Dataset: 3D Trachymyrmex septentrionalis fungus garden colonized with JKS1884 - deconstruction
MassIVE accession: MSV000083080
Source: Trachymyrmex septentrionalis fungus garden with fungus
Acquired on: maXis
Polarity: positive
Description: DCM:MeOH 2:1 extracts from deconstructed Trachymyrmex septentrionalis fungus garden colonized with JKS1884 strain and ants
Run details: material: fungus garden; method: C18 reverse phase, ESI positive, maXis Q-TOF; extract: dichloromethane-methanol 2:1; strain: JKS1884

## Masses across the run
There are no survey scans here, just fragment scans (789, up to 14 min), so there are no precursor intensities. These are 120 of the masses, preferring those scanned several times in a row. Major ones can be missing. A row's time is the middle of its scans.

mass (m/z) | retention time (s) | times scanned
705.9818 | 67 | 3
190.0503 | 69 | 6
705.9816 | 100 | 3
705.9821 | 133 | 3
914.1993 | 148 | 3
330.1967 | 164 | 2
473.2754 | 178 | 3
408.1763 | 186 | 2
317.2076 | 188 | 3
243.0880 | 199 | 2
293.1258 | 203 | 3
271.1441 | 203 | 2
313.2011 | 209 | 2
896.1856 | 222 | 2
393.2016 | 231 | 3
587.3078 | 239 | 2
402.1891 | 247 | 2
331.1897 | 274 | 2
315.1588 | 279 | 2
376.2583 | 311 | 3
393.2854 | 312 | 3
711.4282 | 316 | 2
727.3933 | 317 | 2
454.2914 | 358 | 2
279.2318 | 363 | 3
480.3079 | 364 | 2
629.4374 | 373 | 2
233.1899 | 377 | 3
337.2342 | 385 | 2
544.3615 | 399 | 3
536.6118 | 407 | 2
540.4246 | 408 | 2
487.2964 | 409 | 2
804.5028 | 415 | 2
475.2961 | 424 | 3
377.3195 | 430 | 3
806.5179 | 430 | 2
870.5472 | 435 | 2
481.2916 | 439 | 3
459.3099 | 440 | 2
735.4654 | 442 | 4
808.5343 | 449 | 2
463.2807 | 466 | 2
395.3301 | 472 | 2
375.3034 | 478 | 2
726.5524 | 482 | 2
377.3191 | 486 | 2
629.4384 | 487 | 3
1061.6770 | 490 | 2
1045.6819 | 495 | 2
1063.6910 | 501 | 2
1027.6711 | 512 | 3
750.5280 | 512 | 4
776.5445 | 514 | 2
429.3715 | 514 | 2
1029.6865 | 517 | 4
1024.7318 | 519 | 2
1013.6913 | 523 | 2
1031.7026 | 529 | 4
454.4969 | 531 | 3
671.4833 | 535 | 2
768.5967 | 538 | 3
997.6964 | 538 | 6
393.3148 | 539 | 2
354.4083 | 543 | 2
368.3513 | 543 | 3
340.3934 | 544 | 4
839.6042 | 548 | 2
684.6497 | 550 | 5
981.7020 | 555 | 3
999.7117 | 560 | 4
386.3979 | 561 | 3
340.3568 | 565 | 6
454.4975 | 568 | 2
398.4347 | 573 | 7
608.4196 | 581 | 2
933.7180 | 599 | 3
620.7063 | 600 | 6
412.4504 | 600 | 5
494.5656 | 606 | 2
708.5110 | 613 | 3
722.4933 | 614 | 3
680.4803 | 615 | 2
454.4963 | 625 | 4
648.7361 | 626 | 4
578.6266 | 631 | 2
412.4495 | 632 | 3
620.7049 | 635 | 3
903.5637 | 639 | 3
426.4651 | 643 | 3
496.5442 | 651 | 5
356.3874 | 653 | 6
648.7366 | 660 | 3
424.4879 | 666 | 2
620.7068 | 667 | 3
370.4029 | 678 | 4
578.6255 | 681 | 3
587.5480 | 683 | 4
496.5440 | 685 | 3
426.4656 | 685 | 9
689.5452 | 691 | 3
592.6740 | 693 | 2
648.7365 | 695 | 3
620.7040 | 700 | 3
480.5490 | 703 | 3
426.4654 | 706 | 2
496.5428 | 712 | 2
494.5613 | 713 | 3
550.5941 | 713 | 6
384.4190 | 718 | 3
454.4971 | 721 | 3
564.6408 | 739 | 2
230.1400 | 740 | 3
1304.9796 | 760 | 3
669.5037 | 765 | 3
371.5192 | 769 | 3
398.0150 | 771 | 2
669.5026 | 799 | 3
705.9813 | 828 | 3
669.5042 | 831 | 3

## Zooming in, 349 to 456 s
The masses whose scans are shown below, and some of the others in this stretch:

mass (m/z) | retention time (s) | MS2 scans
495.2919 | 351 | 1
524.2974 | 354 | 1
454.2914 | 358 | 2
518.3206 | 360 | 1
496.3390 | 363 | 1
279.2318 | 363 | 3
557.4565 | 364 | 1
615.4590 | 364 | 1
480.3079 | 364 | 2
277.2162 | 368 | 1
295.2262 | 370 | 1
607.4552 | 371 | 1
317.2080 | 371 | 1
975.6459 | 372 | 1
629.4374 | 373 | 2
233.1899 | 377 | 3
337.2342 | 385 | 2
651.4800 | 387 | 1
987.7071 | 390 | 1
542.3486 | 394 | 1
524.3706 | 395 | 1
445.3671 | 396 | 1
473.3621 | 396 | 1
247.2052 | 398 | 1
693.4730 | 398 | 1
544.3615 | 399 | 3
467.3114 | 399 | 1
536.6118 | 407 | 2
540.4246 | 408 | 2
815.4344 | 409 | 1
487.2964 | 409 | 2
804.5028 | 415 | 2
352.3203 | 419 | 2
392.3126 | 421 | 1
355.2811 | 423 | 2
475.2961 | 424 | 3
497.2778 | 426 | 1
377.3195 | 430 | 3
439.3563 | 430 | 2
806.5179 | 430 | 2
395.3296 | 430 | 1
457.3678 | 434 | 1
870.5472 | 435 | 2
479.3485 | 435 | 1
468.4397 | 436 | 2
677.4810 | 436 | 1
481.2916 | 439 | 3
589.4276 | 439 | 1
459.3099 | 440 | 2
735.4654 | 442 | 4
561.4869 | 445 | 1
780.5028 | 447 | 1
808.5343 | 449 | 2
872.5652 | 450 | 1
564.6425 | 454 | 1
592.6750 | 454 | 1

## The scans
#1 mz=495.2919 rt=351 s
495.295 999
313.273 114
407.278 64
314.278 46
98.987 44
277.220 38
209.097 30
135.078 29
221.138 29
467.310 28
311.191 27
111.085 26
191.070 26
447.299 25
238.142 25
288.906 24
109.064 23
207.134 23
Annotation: Best ion formula, uncertain: C26H40N4NaO4+. This ion alone may not settle the call. (p = 0.50).
Annotated peaks: 495.295 C26H40N4NaO4+ (precursor); 447.299 C24H39N4O4+ (C2HNa lost); 407.278 C23H36N4NaO+ (C3H4O3 lost); 238.142 C11H21NNaO3+; 209.097 C15H13O+; 207.134 C8H19N2O4+; 191.070 C11H11O3+; 135.078 C7H12NaO+; 109.064 C7H9O+

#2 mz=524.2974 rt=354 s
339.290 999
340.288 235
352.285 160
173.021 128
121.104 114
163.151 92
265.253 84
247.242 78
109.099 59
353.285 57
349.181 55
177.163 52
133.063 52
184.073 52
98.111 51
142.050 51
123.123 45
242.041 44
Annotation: Likely formula C24H46NO9P ([M+H]+, ion C24H47NO9P+). (p = 0.91). Likely class: Glycerophospholipids.
Annotated peaks: 352.285 C21H38NO3+; 339.290 C21H39O3+; 265.253 C18H33O+; 247.242 C18H31+; 184.073 C5H15NO4P+; 177.163 C13H21+; 173.021 C3H10O6P+; 142.050 C6H8NO3+

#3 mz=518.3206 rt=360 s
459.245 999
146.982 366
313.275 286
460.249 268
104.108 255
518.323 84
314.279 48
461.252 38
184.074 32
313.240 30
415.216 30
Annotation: Ion formula C24H50NNaO7P+; adduct and structure open. This scan alone may not settle the call.

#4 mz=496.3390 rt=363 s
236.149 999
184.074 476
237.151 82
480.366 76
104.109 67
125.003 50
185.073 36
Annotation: Ion formula C24H51NO7P+; adduct and structure open.

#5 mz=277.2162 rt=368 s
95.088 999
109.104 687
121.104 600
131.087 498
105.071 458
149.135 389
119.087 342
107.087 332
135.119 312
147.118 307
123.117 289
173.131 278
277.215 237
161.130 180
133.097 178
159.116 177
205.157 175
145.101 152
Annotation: Ion formula C18H29O2+; adduct and structure open. This scan alone may not settle the call. Much of the strong signal is not assigned to this ion.

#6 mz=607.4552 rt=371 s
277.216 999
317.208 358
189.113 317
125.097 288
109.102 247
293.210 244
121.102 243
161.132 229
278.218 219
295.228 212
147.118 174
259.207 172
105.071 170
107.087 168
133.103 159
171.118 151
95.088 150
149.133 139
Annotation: Best ion formula, uncertain: C36H63O7+. (p = 0.76).
Annotated peaks: 295.228 C18H31O3+; 277.216 C18H29O2+; 259.207 C18H27O+; 189.113 C9H17O4+; 171.118 C13H15+; 161.132 C12H17+; 149.133 C11H17+; 125.097 C8H13O+; 121.102 C9H13+; 109.102 C8H13+

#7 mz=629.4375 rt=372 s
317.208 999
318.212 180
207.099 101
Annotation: Best ion formula, uncertain: C36H62NaO7+. This ion alone may not settle the call. (p = 0.74).
Annotated peaks: 317.208 C18H30NaO3+; 207.099 C10H16NaO3+

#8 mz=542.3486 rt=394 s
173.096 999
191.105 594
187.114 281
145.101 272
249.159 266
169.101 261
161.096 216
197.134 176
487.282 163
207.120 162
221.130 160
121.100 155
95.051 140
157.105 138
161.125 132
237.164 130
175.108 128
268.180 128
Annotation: Best ion formula, uncertain: C32H48NO6+. This scan alone may not settle the call.

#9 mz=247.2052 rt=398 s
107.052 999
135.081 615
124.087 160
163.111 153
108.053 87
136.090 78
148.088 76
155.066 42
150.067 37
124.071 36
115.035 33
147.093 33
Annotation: Best ion formula, uncertain: C17H27O+. Much of the strong signal is not assigned to this ion.

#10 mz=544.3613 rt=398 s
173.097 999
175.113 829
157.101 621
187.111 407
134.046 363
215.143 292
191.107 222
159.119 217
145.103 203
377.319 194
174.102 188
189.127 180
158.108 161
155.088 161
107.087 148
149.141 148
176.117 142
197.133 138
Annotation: Best ion formula, uncertain: C32H50NO6+. (p = 0.59).
Annotated peaks: 215.143 C15H19O+; 197.133 C15H17+; 191.107 C12H15O2+; 189.127 C13H17O+; 175.113 C12H15O+; 173.097 C12H13O+; 157.101 C12H13+; 134.046 C4H8NO4+

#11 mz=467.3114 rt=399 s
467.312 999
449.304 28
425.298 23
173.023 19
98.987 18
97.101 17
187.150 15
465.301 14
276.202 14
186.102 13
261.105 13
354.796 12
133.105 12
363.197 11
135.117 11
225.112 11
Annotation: Best ion formula, uncertain: C28H44NaO4+. This scan alone may not settle the call.

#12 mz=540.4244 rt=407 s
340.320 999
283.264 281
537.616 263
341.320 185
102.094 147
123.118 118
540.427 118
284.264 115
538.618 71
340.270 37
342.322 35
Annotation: Best ion formula, uncertain: C31H58NO6+. This scan alone may not settle the call. (p = 0.80).
Annotated peaks: 540.427 C31H58NO6+ (precursor); 340.320 C21H42NO2+; 283.264 C18H35O2+; 123.118 C9H15+

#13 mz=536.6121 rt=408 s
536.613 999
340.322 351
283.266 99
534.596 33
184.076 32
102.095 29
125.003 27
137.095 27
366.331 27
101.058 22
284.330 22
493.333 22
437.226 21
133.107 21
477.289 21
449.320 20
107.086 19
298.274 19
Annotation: Best ion formula, uncertain: C37H78N+. This scan alone may not settle the call.

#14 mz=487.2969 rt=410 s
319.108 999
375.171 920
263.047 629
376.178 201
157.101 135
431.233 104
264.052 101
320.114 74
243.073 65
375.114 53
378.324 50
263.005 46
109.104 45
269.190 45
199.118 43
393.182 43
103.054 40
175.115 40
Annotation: Best ion formula, uncertain: C29H44O4P+. (p = 0.85).
Annotated peaks: 431.233 C25H36O4P+ (C4H8 lost); 375.171 C21H28O4P+; 269.190 C19H25O+; 263.047 C13H12O4P+; 157.101 C12H13+; 103.054 C8H7+

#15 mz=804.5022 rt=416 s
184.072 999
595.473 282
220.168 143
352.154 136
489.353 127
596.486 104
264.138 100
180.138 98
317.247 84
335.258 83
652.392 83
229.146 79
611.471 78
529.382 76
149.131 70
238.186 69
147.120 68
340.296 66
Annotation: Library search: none. No formula scored well.

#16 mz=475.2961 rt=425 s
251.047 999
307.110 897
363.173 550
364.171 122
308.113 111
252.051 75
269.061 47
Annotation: Likely formula C28H43O4P ([M+H]+, ion C28H44O4P+). (p = 0.89). Likely class: Organic phosphoric acids and derivatives.
Annotated peaks: 363.173 C20H28O4P+; 307.110 C16H20O4P+; 251.047 C12H12O4P+

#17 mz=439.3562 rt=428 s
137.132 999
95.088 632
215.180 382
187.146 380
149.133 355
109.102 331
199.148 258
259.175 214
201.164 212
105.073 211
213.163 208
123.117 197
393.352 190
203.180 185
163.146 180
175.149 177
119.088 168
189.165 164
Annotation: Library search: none. No formula scored well. Mass differences fit CH2O2 to 393.352. Small ions: 149.133 C11H17+, 123.117 C9H15+, 109.102 C8H13+.

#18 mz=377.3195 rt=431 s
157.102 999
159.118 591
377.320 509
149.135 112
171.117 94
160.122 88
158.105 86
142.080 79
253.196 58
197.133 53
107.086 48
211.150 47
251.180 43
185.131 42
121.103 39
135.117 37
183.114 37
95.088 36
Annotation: Best ion formula, uncertain: C28H41+. (p = 0.75).
Annotated peaks: 377.320 C28H41+ (precursor); 253.196 C19H25+; 251.180 C19H23+; 197.133 C15H17+; 171.117 C13H15+; 159.118 C12H15+; 157.102 C12H13+; 107.086 C8H11+

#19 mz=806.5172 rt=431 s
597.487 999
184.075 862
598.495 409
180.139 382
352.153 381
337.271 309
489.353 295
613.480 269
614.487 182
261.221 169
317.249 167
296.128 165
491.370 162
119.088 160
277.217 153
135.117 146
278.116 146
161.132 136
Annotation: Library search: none. No formula scored well. Small ions: 135.117 C10H15+.

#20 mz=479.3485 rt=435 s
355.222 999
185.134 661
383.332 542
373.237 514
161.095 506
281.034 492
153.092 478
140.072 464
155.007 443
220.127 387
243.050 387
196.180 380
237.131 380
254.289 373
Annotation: Ion formula C30H48NaO3+; adduct and structure open. This ion alone may not settle the call.

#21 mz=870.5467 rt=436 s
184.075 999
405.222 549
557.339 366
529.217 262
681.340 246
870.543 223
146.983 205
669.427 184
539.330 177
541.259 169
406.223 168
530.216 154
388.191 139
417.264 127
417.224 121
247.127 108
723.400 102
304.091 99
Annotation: Best ion formula, uncertain: C46H81NO12P+. This scan alone may not settle the call. (p = 0.69).
Annotated peaks: 870.543 C46H81NO12P+ (precursor); 541.259 C27H42O9P+; 530.216 C24H37NO10P+; 184.075 C5H15NO4P+

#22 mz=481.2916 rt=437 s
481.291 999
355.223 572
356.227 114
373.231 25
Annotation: Likely formula C28H42O5 ([M+Na]+, ion C28H42NaO5+). (p = 0.79).
Annotated peaks: 481.291 C28H42NaO5+ (precursor); 355.223 C21H32NaO3+

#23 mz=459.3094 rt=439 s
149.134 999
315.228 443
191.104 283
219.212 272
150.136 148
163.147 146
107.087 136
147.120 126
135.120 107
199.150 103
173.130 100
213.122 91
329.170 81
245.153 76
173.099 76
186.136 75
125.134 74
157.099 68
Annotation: Elutes with scan 22, and together they fit one molecule, C28H42O5, as [M+Na]+ there and [M+H]+ here. That would make the ion C28H43O5+.

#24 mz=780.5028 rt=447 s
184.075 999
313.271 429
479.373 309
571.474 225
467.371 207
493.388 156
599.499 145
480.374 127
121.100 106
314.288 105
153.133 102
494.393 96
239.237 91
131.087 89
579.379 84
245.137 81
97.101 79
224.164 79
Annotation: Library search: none. No formula scored well. Small ions: 97.101 C7H13+.

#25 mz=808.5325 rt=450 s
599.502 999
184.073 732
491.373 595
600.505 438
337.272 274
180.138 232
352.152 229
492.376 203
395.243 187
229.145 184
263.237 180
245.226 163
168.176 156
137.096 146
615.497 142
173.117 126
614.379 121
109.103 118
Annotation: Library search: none. No formula scored well. Small ions: 137.096 C9H13O+.

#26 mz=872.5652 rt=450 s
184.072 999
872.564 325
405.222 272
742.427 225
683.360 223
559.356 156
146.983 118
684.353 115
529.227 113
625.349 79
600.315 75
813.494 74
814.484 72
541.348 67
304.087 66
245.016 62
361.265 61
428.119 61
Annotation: Best ion formula, uncertain: C46H83NO12P+.

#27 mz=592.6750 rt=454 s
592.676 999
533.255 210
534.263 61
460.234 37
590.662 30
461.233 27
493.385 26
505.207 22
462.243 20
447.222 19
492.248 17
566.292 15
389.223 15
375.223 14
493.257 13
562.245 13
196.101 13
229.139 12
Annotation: Ion formula C41H86N+; adduct and structure open. This scan alone may not settle the call.

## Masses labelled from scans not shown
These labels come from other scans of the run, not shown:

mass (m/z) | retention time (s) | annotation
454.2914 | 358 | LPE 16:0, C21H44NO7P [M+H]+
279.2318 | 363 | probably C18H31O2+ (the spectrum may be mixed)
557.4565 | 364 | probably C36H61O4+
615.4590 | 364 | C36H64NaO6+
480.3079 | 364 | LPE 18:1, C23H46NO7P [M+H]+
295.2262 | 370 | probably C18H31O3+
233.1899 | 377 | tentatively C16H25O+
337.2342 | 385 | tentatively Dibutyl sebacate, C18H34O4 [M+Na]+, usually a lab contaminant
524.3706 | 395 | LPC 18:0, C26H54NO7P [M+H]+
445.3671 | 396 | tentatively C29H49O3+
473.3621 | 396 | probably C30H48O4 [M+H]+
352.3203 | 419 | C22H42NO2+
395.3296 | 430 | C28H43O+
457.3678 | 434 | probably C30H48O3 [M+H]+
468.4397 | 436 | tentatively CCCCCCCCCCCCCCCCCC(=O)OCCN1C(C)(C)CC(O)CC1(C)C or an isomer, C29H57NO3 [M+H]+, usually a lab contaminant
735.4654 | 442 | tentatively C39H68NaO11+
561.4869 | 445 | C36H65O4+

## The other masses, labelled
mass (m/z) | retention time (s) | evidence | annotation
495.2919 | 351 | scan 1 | tentatively C26H40N4NaO4+
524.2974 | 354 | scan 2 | probably C24H46NO9P [M+H]+
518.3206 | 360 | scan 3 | probably C24H50NNaO7P+
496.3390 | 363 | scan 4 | probably C24H51NO7P+
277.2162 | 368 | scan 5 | probably C18H29O2+ (the spectrum may be mixed)
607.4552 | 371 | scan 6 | tentatively C36H63O7+
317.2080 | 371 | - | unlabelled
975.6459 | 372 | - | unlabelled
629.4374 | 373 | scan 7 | tentatively C36H62NaO7+
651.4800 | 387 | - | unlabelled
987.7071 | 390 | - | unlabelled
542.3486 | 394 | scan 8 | tentatively C32H48NO6+
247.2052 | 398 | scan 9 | tentatively C17H27O+ (the spectrum may be mixed)
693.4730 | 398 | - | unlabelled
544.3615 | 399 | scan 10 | tentatively C32H50NO6+
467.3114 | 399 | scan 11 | tentatively C28H44NaO4+
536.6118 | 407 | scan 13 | tentatively C37H78N+
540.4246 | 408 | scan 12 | tentatively C31H58NO6+
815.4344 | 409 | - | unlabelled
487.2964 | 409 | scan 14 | tentatively C29H44O4P+
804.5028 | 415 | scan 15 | unlabelled
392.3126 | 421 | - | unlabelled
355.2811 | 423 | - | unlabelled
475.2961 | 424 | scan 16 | probably C28H43O4P [M+H]+
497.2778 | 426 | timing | probably [M+Na]+ of the molecule that gives 475.2961 (C28H43O4P)
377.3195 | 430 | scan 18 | tentatively C28H41+
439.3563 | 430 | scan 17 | unlabelled
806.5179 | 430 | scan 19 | unlabelled
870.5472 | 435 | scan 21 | tentatively C46H81NO12P+
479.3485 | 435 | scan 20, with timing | probably [M+Na]+ of the molecule that gives 457.3678 (C30H48O3)
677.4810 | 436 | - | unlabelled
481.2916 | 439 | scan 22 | probably C28H42O5 [M+Na]+
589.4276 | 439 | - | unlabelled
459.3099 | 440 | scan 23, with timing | probably [M+H]+ of the molecule that gives 481.2916 (C28H42O5)
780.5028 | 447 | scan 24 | unlabelled
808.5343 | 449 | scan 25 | unlabelled
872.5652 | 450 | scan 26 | tentatively C46H83NO12P+
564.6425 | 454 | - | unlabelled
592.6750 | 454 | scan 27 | probably C41H86N+

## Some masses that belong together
- At 424 s, 2 masses probably come from one molecule, C28H43O4P: 475.2961 [M+H]+ and 497.2778 [M+Na]+.
- At 434 s, 2 masses probably come from one molecule, C30H48O3: 457.3678 [M+H]+ and 479.3485 [M+Na]+.
- At 439 s, 2 masses probably come from one molecule, C28H42O5: 481.2916 [M+Na]+ and 459.3099 [M+H]+.